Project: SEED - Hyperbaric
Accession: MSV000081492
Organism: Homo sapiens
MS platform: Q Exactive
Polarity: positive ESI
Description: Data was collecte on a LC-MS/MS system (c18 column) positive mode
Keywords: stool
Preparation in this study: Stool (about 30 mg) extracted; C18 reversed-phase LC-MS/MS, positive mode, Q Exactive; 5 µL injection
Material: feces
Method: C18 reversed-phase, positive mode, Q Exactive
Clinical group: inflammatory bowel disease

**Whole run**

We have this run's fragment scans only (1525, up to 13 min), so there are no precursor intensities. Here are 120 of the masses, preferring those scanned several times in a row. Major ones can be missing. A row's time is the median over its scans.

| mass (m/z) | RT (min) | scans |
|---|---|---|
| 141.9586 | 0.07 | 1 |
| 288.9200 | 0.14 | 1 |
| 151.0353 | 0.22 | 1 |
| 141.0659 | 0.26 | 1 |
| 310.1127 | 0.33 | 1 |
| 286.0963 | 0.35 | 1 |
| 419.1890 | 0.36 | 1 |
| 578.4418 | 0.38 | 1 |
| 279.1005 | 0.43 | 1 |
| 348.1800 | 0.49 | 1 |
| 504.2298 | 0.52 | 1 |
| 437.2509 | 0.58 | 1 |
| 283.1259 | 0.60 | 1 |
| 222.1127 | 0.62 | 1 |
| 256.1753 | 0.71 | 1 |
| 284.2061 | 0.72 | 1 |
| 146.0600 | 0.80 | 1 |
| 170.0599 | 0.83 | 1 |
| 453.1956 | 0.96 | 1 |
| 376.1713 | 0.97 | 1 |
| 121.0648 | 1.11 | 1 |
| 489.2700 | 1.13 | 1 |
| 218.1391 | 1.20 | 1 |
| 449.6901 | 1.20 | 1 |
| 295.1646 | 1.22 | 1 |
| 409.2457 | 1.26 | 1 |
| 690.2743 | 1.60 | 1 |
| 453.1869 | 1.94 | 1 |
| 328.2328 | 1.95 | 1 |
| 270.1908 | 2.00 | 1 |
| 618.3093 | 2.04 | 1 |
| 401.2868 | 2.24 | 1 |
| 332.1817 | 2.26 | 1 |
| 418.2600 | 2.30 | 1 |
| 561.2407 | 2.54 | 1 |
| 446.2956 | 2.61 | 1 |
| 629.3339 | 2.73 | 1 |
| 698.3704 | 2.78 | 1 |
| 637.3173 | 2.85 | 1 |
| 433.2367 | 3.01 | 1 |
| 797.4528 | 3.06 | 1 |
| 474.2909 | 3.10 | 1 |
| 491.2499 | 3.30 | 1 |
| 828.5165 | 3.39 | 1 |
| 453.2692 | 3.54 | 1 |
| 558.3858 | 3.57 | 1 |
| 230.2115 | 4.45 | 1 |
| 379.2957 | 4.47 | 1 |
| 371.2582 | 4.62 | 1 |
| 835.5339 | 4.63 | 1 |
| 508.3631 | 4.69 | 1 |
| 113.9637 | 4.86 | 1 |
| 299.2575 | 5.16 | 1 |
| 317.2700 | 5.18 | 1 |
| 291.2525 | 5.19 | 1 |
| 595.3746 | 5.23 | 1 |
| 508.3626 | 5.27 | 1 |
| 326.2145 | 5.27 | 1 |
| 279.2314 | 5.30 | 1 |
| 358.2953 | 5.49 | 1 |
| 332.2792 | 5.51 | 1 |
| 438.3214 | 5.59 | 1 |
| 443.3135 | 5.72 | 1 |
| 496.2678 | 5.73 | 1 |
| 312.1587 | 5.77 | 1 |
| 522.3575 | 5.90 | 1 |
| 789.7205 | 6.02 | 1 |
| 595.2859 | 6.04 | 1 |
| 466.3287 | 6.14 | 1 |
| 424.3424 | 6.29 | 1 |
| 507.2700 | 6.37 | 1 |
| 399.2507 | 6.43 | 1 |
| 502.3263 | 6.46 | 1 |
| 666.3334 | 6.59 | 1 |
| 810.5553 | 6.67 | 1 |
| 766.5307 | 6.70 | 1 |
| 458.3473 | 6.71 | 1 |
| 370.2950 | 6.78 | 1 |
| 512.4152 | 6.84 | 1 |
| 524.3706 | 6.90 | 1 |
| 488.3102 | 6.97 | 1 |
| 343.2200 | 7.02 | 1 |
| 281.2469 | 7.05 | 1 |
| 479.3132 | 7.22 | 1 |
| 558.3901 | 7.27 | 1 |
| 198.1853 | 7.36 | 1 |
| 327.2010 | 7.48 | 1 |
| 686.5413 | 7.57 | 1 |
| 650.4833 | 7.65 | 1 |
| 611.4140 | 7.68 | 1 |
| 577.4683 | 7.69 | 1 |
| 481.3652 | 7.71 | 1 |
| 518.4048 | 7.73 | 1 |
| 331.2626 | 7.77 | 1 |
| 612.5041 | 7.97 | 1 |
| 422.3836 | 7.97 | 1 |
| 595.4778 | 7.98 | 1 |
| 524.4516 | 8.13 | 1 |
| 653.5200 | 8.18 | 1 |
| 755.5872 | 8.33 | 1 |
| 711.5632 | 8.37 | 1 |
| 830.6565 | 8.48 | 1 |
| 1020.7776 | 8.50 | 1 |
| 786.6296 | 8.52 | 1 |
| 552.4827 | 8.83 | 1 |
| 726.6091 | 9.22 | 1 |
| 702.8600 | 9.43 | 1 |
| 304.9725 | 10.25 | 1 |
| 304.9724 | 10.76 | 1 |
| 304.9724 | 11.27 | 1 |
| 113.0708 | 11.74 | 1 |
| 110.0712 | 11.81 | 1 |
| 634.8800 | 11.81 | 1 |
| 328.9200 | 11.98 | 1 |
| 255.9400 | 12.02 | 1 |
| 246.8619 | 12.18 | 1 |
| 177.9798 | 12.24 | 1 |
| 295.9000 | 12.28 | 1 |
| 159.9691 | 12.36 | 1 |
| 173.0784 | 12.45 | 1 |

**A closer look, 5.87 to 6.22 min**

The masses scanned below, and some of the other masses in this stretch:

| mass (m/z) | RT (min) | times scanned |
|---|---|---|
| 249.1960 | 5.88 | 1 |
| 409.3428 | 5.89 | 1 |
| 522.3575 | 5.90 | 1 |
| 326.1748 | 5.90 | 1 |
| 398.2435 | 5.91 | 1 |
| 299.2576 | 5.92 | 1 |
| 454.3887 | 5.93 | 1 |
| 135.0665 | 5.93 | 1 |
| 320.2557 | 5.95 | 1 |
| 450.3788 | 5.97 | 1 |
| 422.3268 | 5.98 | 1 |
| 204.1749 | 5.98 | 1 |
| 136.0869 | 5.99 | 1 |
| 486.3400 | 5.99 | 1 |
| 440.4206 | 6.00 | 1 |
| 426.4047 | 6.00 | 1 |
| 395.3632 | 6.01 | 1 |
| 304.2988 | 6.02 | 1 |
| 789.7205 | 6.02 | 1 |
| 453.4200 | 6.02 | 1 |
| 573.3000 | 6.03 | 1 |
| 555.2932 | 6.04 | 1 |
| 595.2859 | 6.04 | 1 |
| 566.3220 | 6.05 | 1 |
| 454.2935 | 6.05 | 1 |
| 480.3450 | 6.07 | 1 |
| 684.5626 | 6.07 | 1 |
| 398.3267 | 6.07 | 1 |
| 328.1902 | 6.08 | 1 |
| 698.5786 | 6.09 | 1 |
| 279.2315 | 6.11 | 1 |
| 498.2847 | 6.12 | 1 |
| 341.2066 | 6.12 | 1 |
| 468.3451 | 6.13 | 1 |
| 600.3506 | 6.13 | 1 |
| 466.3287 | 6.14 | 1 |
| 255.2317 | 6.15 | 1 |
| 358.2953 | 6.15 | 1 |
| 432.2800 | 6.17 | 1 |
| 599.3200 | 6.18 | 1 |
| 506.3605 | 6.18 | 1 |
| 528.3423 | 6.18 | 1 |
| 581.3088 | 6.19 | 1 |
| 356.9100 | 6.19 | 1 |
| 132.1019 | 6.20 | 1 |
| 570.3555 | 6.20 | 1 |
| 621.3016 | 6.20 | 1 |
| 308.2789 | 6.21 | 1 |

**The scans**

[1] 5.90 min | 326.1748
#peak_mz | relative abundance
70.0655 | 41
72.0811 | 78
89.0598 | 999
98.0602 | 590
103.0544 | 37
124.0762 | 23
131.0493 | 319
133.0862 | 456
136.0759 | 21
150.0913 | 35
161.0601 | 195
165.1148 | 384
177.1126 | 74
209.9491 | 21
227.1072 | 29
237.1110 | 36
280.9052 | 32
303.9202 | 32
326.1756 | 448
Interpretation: Best ion formula, uncertain: C20H24NO3+. Estimated probability 0.75.
Possible structures for C20H23NO3 [M+H]+ (probability):
  O=C(C=CC=CCCC=Cc1ccc2c(c1)OCO2)N1CCCC1: 10%
  not listed: 90%

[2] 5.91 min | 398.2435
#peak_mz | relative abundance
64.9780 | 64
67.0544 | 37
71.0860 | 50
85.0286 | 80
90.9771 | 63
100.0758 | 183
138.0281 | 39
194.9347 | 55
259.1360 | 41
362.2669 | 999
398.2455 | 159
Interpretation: Losses from the precursor: HCl to 362.2669. Fragments with one fitting formula: 100.0758 C5H10NO+, 85.0286 C4H5O2+. No formula scored well. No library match.

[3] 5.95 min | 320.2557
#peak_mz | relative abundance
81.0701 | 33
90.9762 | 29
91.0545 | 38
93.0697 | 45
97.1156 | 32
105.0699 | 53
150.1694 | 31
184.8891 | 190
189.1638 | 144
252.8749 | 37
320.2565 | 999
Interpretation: Fragments with one fitting formula: 105.0699 C8H9+, 93.0697 C7H9+, 91.0545 C7H7+, 81.0701 C6H9+. Commonly read as 91.0545 (benzyl or tropylium), though other structures fit. No formula scored well. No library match.

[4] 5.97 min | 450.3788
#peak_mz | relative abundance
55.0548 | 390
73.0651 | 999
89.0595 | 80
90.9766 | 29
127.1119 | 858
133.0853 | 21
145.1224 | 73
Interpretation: Fragment formulas: 127.1119 C8H15O+, 73.0651 C4H9O+. [M+NH4]+ of C24H48O6; a weak lead is 1,6,11,16,21,26-hexaoxacyclotriacontane, C1CCOCCCCOCCCCOCCCCOCCCCOCCCCOC1 or something close to it. Estimated probability 0.51.
Possible structures for C24H48O6 [M+NH4]+ (probability):
  1,6,11,16,21,26-hexaoxacyclotriacontane, C1CCOCCCCOCCCCOCCCCOCCCCOCCCCOC1: 28%
  not listed: 72%

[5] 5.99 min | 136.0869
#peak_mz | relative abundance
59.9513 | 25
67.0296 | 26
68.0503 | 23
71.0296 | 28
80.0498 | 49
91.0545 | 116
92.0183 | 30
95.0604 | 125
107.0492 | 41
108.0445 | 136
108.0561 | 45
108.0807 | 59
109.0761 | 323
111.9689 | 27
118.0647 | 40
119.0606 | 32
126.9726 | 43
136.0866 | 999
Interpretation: Composition C7H10N3+; not identified further. Estimated probability 0.95.

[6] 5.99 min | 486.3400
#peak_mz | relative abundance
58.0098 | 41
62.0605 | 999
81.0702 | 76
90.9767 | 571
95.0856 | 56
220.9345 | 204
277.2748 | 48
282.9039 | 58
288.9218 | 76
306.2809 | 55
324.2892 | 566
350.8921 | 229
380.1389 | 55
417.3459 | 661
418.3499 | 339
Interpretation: Fragments with one fitting formula: 95.0856 C7H11+, 81.0702 C6H9+, 62.0605 C2H8NO+. No formula scored well. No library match.

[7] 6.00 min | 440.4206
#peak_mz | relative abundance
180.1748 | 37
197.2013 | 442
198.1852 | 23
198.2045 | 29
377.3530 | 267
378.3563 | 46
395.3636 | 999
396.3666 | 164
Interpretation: Losses from the precursor: C2H7N to 395.3636. Formula candidates: C26H54N3O2+, score 0.72. The first would be C26H53N3O2 as [M+H]+. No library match.

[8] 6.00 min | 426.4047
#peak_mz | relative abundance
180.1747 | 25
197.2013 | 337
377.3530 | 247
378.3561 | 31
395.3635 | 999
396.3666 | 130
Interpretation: Losses from the precursor: CH5N to 395.3635. Formula candidates: C25H52N3O2+, score 0.51. The first would be C25H51N3O2 as [M+H]+. Assuming C25H52N3O2+: assigned product ions: 395.3635 C24H47N2O2+, 377.3530 C24H45N2O+, 197.2013 C12H25N2+. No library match.

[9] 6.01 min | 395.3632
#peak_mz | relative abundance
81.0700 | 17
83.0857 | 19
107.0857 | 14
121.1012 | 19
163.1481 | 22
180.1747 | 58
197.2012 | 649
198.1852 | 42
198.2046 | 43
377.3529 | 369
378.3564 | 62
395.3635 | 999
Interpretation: Best ion formula, uncertain: C24H47N2O2+. Estimated probability 0.78.

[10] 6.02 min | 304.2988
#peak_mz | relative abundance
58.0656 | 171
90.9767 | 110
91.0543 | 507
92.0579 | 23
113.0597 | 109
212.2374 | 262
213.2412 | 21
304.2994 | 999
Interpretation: Fragment formulas: 212.2374 C14H30N+, 91.0543 C7H7+, 58.0656 C3H8N+. [M]+ of C21H38N: Benzododecinium, CCCCCCCCCCCC[N+](C)(C)Cc1ccccc1, or an isomer much like it. Estimated probability 0.95. Likely class: Benzene and substituted derivatives.

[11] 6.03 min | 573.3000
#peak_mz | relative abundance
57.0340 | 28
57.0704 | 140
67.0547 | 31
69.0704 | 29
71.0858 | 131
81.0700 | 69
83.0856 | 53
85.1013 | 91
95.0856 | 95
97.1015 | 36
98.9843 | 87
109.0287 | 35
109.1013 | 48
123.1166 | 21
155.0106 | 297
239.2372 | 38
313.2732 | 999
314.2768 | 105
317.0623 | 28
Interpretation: Fragments: 313.2732 C19H37O3+, 155.0106 C3H8O5P+, 71.0858 C5H11+, 57.0704 C4H9+. Likely the lipid LPI 16:0 (C25H49O12P, [M+H]+). Estimated probability 0.79.

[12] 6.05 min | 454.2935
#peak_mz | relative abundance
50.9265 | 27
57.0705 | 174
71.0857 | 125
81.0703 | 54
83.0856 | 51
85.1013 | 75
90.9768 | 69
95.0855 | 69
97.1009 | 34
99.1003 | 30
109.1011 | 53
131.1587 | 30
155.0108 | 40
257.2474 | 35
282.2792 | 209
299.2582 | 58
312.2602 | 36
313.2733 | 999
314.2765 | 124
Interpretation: Fragments: 313.2733 C19H37O3+, 282.2792 C18H36NO+, 57.0705 C4H9+. Lipid: LPE 16:0 (C21H44NO7P, [M+H]+). Branching and the place of the chain on the backbone are not determined.

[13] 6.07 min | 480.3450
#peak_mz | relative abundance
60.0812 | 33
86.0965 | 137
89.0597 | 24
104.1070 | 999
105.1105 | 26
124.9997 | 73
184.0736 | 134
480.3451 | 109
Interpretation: Fragments: 184.0736 C5H15NO4P+, 124.9997 C2H6O4P+, 104.1070 C5H14NO+, 86.0965 C5H12N+. Composition C24H51NO6P+; not identified further. Estimated probability 1.00. Likely class: Glycerophospholipids.

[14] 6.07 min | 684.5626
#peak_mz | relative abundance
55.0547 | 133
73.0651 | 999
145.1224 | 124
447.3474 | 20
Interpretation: Fragments with one fitting formula: 145.1224 C8H17O2+, 73.0651 C4H9O+, 55.0547 C4H7+. No formula scored well. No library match.

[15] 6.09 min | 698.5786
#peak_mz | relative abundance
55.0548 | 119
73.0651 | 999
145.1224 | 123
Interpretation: Fragments with one fitting formula: 145.1224 C8H17O2+, 73.0651 C4H9O+, 55.0548 C4H7+. No formula scored well. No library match.

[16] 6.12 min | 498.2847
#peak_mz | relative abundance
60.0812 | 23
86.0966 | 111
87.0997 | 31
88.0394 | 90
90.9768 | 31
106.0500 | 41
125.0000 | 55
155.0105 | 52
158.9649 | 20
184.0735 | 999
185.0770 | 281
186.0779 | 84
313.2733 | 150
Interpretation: A weak lead: LPS 16:0, C22H44NO9P, [M+H]+. Estimated probability 0.56.

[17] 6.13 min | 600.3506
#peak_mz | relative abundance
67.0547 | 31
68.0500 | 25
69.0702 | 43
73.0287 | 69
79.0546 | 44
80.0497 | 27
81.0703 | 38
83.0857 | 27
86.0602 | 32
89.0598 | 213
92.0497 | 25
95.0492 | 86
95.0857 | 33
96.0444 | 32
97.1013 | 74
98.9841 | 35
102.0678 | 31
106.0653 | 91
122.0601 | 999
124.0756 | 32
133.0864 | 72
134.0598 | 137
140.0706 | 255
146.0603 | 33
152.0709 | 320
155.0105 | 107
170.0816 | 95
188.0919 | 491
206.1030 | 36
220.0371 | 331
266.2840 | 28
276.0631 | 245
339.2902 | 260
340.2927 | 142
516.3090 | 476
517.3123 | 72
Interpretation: Fragments with one fitting formula: 170.0816 C8H12NO3+, 152.0709 C8H10NO2+, 140.0706 C7H10NO2+, 122.0601 C7H8NO+, 89.0598 C4H9O2+. Commonly read as 89.0598 (polyethylene glycol unit), though other structures fit. Formula candidates: C27H55NO11P+, score 0.38; C32H51NNaO8+, score 0.11. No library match.

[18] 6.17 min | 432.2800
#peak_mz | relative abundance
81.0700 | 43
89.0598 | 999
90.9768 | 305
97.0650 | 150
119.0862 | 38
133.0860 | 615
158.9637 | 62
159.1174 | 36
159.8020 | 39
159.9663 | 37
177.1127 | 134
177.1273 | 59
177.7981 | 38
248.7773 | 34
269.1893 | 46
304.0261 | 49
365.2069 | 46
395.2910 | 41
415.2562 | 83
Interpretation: Fragments: 133.0860 C6H13O3+, 97.0650 C6H9O+, 89.0598 C4H9O2+. Likely Nonaethylene glycol, OCCOCCOCCOCCOCCOCCOCCOCCOCCO (C18H38O10, [M+NH4]+). Estimated probability 0.83. Likely class: Organooxygen compounds.
Possible structures for C18H38O10 [M+NH4]+ (probability):
  Nonaethylene glycol, OCCOCCOCCOCCOCCOCCOCCOCCOCCO: 83%
  not listed: 17%

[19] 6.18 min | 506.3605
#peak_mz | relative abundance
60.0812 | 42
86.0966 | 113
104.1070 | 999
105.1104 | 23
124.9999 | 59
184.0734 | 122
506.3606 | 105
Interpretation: Fragment formulas: 184.0734 C5H15NO4P+, 124.9999 C2H6O4P+, 104.1070 C5H14NO+, 86.0966 C5H12N+. Likely the lipid LPC O-18:2 (C26H52NO6P, [M+H]+). Estimated probability 0.78.

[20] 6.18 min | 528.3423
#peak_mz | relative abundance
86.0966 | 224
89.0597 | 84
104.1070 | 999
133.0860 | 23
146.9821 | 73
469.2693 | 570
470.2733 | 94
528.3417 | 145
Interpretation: Elutes with scan 19, and together they fit one molecule, C26H52NO6P, as [M+H]+ there and [M+Na]+ here. Losses from the precursor: C3H9N to 469.2693. Fragment formulas: 469.2693 C23H43NaO6P+, 104.1070 C5H14NO+. Likely the lipid LPC O-18:2 (C26H52NO6P, [M+Na]+). Estimated probability 0.83.

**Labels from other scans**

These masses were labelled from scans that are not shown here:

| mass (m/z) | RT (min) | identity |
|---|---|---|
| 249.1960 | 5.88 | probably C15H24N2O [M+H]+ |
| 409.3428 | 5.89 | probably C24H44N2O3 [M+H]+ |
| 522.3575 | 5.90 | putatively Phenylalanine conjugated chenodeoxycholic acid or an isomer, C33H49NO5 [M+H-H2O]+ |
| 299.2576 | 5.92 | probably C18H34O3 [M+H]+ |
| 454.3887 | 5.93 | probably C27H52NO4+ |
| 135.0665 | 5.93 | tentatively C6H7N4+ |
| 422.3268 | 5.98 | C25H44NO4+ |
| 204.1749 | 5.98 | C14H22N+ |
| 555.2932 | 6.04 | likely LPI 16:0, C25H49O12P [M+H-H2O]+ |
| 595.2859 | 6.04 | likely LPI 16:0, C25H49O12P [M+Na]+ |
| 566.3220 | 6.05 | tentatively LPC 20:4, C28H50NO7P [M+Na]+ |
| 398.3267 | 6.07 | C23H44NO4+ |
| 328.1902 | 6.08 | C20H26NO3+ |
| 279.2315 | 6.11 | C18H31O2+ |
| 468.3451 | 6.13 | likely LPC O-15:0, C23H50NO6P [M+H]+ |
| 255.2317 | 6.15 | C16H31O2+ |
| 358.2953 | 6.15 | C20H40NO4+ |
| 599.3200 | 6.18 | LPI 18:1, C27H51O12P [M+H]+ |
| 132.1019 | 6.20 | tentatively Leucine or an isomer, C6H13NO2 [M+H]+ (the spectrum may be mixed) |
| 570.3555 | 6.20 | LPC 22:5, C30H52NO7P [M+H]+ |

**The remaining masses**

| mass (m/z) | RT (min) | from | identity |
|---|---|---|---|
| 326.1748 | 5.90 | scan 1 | tentatively C20H24NO3+ |
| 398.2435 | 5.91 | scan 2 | unassigned |
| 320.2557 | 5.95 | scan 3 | unassigned |
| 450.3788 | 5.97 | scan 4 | tentatively 1,6,11,16,21,26-hexaoxacyclotriacontane or an isomer, C24H48O6 [M+NH4]+, usually a lab contaminant |
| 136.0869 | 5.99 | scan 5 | C7H10N3+ |
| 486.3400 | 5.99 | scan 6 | unassigned |
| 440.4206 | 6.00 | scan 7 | unassigned |
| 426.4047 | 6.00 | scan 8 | unassigned |
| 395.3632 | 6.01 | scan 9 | tentatively C24H47N2O2+ |
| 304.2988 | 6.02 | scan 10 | Benzododecinium or an isomer, C21H38N [M]+, usually a lab contaminant |
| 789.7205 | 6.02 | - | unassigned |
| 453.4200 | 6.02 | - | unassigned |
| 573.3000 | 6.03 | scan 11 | likely LPI 16:0, C25H49O12P [M+H]+ |
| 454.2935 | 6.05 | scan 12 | LPE 16:0, C21H44NO7P [M+H]+ |
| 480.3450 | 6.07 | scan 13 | C24H51NO6P+ |
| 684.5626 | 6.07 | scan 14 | unassigned |
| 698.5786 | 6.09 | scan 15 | unassigned |
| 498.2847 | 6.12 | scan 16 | tentatively LPS 16:0, C22H44NO9P [M+H]+ |
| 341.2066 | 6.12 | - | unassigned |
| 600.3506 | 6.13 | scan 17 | unassigned |
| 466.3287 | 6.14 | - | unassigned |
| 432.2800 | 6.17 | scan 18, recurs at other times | likely Nonaethylene glycol, C18H38O10 [M+NH4]+, usually a lab contaminant (perhaps background, or a peak's tail) |
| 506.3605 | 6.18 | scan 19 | likely LPC O-18:2, C26H52NO6P [M+H]+ |
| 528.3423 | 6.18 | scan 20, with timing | probably [M+Na]+ of the molecule that gives 506.3605 (likely LPC O-18:2) |
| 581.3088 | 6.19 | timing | probably [M+H-H2O]+ of the molecule that gives 599.3200 (LPI 18:1) |
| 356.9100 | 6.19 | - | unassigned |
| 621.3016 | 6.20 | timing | probably [M+Na]+ of the molecule that gives 599.3200 (LPI 18:1) |
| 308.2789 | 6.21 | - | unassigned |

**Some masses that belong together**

- At 6.18 min, 3 masses probably come from one molecule, LPI 18:1 (C27H51O12P): 599.3200 [M+H]+, 621.3016 [M+Na]+ and 581.3088 [M+H-H2O]+.
- At 6.18 min, 2 masses probably come from one molecule, likely LPC O-18:2 (C26H52NO6P): 506.3605 [M+H]+ and 528.3423 [M+Na]+.